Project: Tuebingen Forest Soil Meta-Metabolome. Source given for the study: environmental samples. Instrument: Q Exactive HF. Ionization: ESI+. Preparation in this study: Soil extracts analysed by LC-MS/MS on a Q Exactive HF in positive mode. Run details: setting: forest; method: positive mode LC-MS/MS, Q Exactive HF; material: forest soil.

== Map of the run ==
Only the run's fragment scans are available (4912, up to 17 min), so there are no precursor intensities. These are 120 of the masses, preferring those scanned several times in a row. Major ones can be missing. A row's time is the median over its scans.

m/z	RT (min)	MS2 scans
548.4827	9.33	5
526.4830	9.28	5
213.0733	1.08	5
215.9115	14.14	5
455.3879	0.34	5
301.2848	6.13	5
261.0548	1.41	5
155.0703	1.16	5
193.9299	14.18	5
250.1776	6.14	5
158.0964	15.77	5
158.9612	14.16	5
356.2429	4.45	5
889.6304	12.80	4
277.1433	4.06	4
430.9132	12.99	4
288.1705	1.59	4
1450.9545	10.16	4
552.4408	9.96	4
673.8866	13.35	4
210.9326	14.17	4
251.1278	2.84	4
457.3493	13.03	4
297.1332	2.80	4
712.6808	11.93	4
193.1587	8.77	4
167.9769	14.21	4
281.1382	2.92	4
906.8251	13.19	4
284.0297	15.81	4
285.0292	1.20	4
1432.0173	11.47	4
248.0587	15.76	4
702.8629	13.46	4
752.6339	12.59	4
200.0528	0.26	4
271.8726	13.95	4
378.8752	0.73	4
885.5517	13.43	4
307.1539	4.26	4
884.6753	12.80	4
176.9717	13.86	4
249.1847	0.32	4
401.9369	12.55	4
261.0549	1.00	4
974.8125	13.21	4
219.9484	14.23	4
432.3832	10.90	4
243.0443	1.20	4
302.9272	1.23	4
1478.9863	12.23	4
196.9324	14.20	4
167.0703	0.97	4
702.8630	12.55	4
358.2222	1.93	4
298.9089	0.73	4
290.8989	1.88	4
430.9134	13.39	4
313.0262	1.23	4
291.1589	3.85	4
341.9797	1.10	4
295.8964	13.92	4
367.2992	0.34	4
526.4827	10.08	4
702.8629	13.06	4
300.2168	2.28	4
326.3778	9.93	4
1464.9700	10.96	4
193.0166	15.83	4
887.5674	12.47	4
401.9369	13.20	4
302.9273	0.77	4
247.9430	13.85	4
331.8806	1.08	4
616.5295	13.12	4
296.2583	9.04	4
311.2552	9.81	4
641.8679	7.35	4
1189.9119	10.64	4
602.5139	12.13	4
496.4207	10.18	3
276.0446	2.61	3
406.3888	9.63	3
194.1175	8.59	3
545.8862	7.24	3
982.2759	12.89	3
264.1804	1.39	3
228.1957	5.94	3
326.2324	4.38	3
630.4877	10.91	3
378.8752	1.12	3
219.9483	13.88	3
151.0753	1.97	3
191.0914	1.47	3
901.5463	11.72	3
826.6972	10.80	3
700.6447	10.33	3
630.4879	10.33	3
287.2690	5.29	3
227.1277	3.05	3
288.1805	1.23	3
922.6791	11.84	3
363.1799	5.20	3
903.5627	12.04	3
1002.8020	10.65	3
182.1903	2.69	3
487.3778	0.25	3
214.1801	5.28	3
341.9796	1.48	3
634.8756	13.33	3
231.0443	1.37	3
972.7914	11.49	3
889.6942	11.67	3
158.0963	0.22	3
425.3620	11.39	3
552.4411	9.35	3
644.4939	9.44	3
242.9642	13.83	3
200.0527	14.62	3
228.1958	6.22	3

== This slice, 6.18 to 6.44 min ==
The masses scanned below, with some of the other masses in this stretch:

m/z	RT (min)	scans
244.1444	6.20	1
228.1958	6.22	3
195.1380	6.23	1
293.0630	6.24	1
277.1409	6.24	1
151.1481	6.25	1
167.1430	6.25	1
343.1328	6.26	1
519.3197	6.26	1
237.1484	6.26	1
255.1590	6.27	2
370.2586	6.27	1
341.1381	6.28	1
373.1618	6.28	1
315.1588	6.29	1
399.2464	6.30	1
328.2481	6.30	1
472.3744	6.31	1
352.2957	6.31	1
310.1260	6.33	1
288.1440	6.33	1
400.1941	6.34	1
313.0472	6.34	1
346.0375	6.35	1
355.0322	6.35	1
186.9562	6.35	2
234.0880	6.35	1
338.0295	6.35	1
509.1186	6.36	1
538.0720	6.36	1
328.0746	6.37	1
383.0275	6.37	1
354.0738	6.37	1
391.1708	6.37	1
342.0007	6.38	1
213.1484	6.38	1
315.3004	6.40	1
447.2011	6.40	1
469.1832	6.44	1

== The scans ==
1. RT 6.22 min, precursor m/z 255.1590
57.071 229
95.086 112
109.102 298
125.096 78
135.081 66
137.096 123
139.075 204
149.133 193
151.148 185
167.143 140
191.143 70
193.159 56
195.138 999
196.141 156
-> Composition C14H23O4+; not identified further. Confidence 0.99.
Peak assignments: m/z 57.071 C4H9+; m/z 95.086 C7H11+; m/z 109.102 C8H13+; m/z 125.096 C8H13O+; m/z 135.081 C9H11O+; m/z 137.096 C9H13O+; m/z 139.075 C8H11O2+; m/z 149.133 C11H17+; m/z 151.148 C11H19+; m/z 167.143 C11H19O+ loss of C3H4O3; m/z 191.143 C13H19O+ loss of CH2O2 + H2O; m/z 193.159 C13H21O+ loss of CH2O3; m/z 195.138 C12H19O2+ loss of C2H4O2

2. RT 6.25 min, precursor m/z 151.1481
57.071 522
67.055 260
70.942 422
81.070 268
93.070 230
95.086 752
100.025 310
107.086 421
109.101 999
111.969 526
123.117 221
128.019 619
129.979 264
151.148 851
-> Best ion formula, uncertain: C11H19+.

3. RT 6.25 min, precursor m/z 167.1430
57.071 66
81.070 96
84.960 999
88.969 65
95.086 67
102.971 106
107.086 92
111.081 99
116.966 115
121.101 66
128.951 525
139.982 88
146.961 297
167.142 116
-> Best ion formula, uncertain: C11H19O+. Much of the strong signal is not assigned to this ion.

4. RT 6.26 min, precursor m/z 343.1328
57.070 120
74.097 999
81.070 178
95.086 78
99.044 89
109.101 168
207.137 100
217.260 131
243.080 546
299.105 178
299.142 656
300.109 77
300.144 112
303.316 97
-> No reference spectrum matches. No formula scored well. Fragments with one fitting formula: 109.101 C8H13+, 99.044 C5H7O2+, 95.086 C7H11+, 81.070 C6H9+, 74.097 C4H12N+, 57.070 C4H9+.

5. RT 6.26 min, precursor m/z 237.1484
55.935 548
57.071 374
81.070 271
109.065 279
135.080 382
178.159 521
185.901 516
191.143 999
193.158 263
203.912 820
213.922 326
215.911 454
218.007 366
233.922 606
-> Composition C14H21O3+; not identified further.

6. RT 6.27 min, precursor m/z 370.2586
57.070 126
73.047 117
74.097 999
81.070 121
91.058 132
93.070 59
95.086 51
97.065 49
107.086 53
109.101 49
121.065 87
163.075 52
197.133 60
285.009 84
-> Composition C20H36NO5+; not identified further. Confidence 0.96.
Peak assignments: m/z 57.070 C4H9+; m/z 81.070 C6H9+; m/z 93.070 C7H9+; m/z 95.086 C7H11+; m/z 97.065 C6H9O+; m/z 107.086 C8H11+; m/z 109.101 C8H13+; m/z 121.065 C8H9O+; m/z 163.075 C10H11O2+; m/z 197.133 C15H17+

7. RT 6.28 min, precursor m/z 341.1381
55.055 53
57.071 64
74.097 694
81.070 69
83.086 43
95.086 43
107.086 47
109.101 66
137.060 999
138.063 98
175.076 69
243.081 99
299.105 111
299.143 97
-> Composition C20H21O5+; not identified further. Confidence 0.96.
Peak assignments: m/z 55.055 C4H7+; m/z 57.071 C4H9+; m/z 81.070 C6H9+; m/z 83.086 C6H11+; m/z 95.086 C7H11+; m/z 107.086 C8H11+; m/z 109.101 C8H13+; m/z 137.060 C8H9O2+; m/z 175.076 C11H11O2+; m/z 243.081 C18H11O+

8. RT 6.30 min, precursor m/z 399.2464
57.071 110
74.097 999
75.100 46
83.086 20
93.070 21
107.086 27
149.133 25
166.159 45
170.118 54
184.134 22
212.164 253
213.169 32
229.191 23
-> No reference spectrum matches. No formula scored well. Fragments with one fitting formula: 170.118 C9H16NO2+, 74.097 C4H12N+.

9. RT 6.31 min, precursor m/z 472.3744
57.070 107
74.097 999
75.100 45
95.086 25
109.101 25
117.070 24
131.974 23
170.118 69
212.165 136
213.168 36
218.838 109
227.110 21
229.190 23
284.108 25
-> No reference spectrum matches. Candidate ion formulas, none certain: C25H50N3O5+ 0.63. If right, neutral C25H49N3O5, [M+H]+. If C25H50N3O5+: assigned product ions: 212.165 C12H22NO2+, 170.118 C9H16NO2+, 74.097 C4H12N+, 57.070 C4H9+.

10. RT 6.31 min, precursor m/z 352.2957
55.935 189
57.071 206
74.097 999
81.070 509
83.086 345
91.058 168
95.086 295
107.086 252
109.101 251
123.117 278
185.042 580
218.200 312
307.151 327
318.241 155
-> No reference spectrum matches. No formula scored well. Fragments with one fitting formula: 123.117 C9H15+, 109.101 C8H13+, 107.086 C8H11+, 95.086 C7H11+, 83.086 C6H11+, 81.070 C6H9+, 74.097 C4H12N+.

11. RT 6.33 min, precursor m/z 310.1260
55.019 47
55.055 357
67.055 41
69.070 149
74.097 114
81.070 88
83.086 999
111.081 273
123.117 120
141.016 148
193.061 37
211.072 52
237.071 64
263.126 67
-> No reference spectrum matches. No formula scored well. Fragments with one fitting formula: 123.117 C9H15+, 111.081 C7H11O+, 83.086 C6H11+, 81.070 C6H9+, 74.097 C4H12N+, 69.070 C5H9+.

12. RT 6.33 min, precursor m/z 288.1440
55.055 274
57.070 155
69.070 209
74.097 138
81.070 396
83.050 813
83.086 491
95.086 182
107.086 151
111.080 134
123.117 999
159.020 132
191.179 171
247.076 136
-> Best ion formula, uncertain: C13H22NO6+. Confidence 0.57.
Peak assignments: m/z 55.055 C4H7+; m/z 57.070 C4H9+; m/z 69.070 C5H9+; m/z 74.097 C4H12N+; m/z 81.070 C6H9+; m/z 83.050 C5H7O+; m/z 83.086 C6H11+; m/z 95.086 C7H11+; m/z 107.086 C8H11+; m/z 111.080 C7H11O+; m/z 123.117 C9H15+

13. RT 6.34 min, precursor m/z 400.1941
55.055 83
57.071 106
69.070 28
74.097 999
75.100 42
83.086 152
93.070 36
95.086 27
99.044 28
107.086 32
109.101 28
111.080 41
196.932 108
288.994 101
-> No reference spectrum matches. Candidate ion formulas, none certain: C23H30NO3S+ 0.14. Fragments with one fitting formula: 83.086 C6H11+, 74.097 C4H12N+.

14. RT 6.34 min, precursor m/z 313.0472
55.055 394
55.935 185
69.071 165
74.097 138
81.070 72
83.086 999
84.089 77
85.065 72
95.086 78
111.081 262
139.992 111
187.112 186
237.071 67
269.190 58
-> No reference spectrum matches. No formula scored well. Fragments with one fitting formula: 111.081 C7H11O+, 95.086 C7H11+, 85.065 C5H9O+, 83.086 C6H11+, 81.070 C6H9+.

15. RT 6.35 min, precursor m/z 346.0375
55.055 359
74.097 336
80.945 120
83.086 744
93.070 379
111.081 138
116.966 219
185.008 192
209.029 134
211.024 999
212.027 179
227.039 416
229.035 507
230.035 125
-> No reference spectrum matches. No formula scored well. Fragments with one fitting formula: 111.081 C7H11O+, 93.070 C7H9+, 83.086 C6H11+, 74.097 C4H12N+.

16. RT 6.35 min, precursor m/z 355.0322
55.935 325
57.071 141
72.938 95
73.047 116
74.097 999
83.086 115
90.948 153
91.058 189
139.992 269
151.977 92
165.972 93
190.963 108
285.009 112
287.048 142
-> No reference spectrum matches. No formula scored well. Fragments with one fitting formula: 83.086 C6H11+, 74.097 C4H12N+.

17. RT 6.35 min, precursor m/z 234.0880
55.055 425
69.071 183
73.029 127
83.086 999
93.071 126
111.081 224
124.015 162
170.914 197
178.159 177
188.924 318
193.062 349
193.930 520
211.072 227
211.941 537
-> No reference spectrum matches. No formula scored well. Mass differences fit C2H8NO4P to 93.071. Fragments with one fitting formula: 111.081 C7H11O+, 93.071 C7H9+, 83.086 C6H11+, 73.029 C3H5O2+.

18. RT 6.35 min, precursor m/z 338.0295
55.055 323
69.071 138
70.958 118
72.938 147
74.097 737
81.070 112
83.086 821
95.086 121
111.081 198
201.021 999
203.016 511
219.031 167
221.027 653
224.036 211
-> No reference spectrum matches. No formula scored well. Fragments with one fitting formula: 111.081 C7H11O+, 95.086 C7H11+, 83.086 C6H11+, 81.070 C6H9+, 74.097 C4H12N+.

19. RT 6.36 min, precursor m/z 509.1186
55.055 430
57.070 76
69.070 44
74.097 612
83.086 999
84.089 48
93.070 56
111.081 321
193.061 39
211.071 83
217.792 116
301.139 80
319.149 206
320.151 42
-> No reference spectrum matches. No formula scored well. Fragments with one fitting formula: 111.081 C7H11O+, 93.070 C7H9+, 83.086 C6H11+, 74.097 C4H12N+, 57.070 C4H9+.

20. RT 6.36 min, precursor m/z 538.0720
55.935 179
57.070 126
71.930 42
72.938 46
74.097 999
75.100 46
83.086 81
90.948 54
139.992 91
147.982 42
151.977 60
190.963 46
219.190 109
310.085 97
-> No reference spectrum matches. No formula scored well. Fragments with one fitting formula: 83.086 C6H11+, 74.097 C4H12N+, 57.070 C4H9+.

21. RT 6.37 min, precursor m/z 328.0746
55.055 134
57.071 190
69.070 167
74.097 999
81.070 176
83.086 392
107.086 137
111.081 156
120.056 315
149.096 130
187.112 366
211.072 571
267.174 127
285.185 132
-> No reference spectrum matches. Candidate ion formulas, none certain: C10H15N3NaO8+ 0.10. Fragments with one fitting formula: 120.056 C6H6N3+, 111.081 C7H11O+, 107.086 C8H11+, 83.086 C6H11+, 81.070 C6H9+, 74.097 C4H12N+, 69.070 C5H9+.

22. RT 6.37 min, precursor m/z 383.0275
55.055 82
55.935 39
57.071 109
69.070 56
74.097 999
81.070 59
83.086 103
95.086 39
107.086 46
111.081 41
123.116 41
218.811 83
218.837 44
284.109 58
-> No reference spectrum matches. Candidate ion formulas, none certain: C15H12ClN2O8+ 0.27. Fragments with one fitting formula: 83.086 C6H11+, 81.070 C6H9+, 74.097 C4H12N+, 69.070 C5H9+, 55.055 C4H7+.

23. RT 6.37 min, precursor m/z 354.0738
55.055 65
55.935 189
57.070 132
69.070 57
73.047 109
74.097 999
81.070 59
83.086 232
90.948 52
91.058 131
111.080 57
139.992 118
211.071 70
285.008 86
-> Best formula C15H16FN3O2S2 as [M+H]+; not identified further.
Peak assignments: m/z 55.055 C4H7+; m/z 57.070 C4H9+; m/z 69.070 C5H9+; m/z 74.097 C4H12N+; m/z 81.070 C6H9+; m/z 83.086 C6H11+; m/z 91.058 C4H11S+; m/z 111.080 C7H11O+; m/z 139.992 C4H2N3OS+; m/z 211.071 C10H12FN2S+

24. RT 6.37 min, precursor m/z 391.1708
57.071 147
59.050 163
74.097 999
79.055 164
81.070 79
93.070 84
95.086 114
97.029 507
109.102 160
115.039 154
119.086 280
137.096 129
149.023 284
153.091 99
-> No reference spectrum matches. Candidate ion formulas, none certain: C16H27N2O9+ 0.72. If C16H27N2O9+: fragment formulas: 153.091 C9H13O2+, 149.023 C8H5O3+, 137.096 C9H13O+, 119.086 C9H11+, 115.039 C5H7O3+, 109.102 C8H13+, 97.029 C5H5O2+, 95.086 C7H11+, 93.070 C7H9+, 81.070 C6H9+, 79.055 C6H7+, 74.097 C4H12N+, 59.050 C3H7O+, 57.071 C4H9+.

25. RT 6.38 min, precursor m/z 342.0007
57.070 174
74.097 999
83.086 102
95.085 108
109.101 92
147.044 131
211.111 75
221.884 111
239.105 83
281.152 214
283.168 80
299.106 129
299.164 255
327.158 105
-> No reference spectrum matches. No formula scored well. Fragments with one fitting formula: 109.101 C8H13+, 95.085 C7H11+, 83.086 C6H11+, 74.097 C4H12N+, 57.070 C4H9+.

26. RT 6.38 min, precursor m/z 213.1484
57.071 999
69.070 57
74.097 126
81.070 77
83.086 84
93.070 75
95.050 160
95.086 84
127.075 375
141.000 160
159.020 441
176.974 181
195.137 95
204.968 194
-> Composition C12H21O3+; not identified further. This ion alone may not settle the call. Confidence 0.98.
Peak assignments: m/z 57.071 C4H9+; m/z 69.070 C5H9+; m/z 81.070 C6H9+; m/z 83.086 C6H11+; m/z 93.070 C7H9+; m/z 95.050 C6H7O+; m/z 95.086 C7H11+; m/z 127.075 C7H11O2+ loss of C5H10O; m/z 195.137 C12H19O2+ loss of H2O

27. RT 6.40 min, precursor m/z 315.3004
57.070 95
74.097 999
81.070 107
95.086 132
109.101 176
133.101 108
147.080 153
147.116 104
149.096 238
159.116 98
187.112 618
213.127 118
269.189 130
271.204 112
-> Composition C18H39N2O2+; not identified further. This ion alone may not settle the call. Confidence 0.94.
Peak assignments: m/z 57.070 C4H9+; m/z 74.097 C4H12N+; m/z 81.070 C6H9+; m/z 95.086 C7H11+; m/z 109.101 C8H13+; m/z 147.116 C11H15+; m/z 149.096 C10H13O+

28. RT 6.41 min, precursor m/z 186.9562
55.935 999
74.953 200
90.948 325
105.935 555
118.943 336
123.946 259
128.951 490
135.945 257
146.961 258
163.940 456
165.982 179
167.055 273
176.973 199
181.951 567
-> Reads as inorganic or metal-containing ion. Confidence 0.80.

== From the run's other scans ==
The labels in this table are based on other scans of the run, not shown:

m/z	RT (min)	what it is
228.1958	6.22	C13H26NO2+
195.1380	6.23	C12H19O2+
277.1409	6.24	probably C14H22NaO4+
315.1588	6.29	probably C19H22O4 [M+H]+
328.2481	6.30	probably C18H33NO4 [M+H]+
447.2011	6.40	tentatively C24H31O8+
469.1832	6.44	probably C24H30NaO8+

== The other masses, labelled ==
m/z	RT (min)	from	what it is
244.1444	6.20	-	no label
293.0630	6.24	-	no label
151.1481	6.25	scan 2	tentatively C11H19+
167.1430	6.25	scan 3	tentatively C11H19O+ (the spectrum may be mixed)
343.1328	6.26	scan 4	no label
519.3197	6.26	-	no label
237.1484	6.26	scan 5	probably C14H21O3+
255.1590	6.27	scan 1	C14H23O4+
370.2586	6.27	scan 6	C20H36NO5+
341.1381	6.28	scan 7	C20H21O5+
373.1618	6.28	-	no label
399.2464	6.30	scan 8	no label
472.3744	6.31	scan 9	no label
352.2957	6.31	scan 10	no label
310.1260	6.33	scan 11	no label
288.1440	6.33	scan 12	tentatively C13H22NO6+
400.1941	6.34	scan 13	no label
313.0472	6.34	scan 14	no label
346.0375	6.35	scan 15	no label
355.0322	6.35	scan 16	no label
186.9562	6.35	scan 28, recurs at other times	probably an inorganic or metal-containing ion (perhaps background, or a peak's tail)
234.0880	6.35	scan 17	no label
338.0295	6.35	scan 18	no label
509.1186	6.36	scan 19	no label
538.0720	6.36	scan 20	no label
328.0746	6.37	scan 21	no label
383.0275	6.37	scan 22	no label
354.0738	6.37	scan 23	probably C15H16FN3O2S2 [M+H]+
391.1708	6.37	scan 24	no label
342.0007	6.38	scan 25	no label
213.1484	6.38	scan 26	probably C12H21O3+
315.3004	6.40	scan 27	probably C18H39N2O2+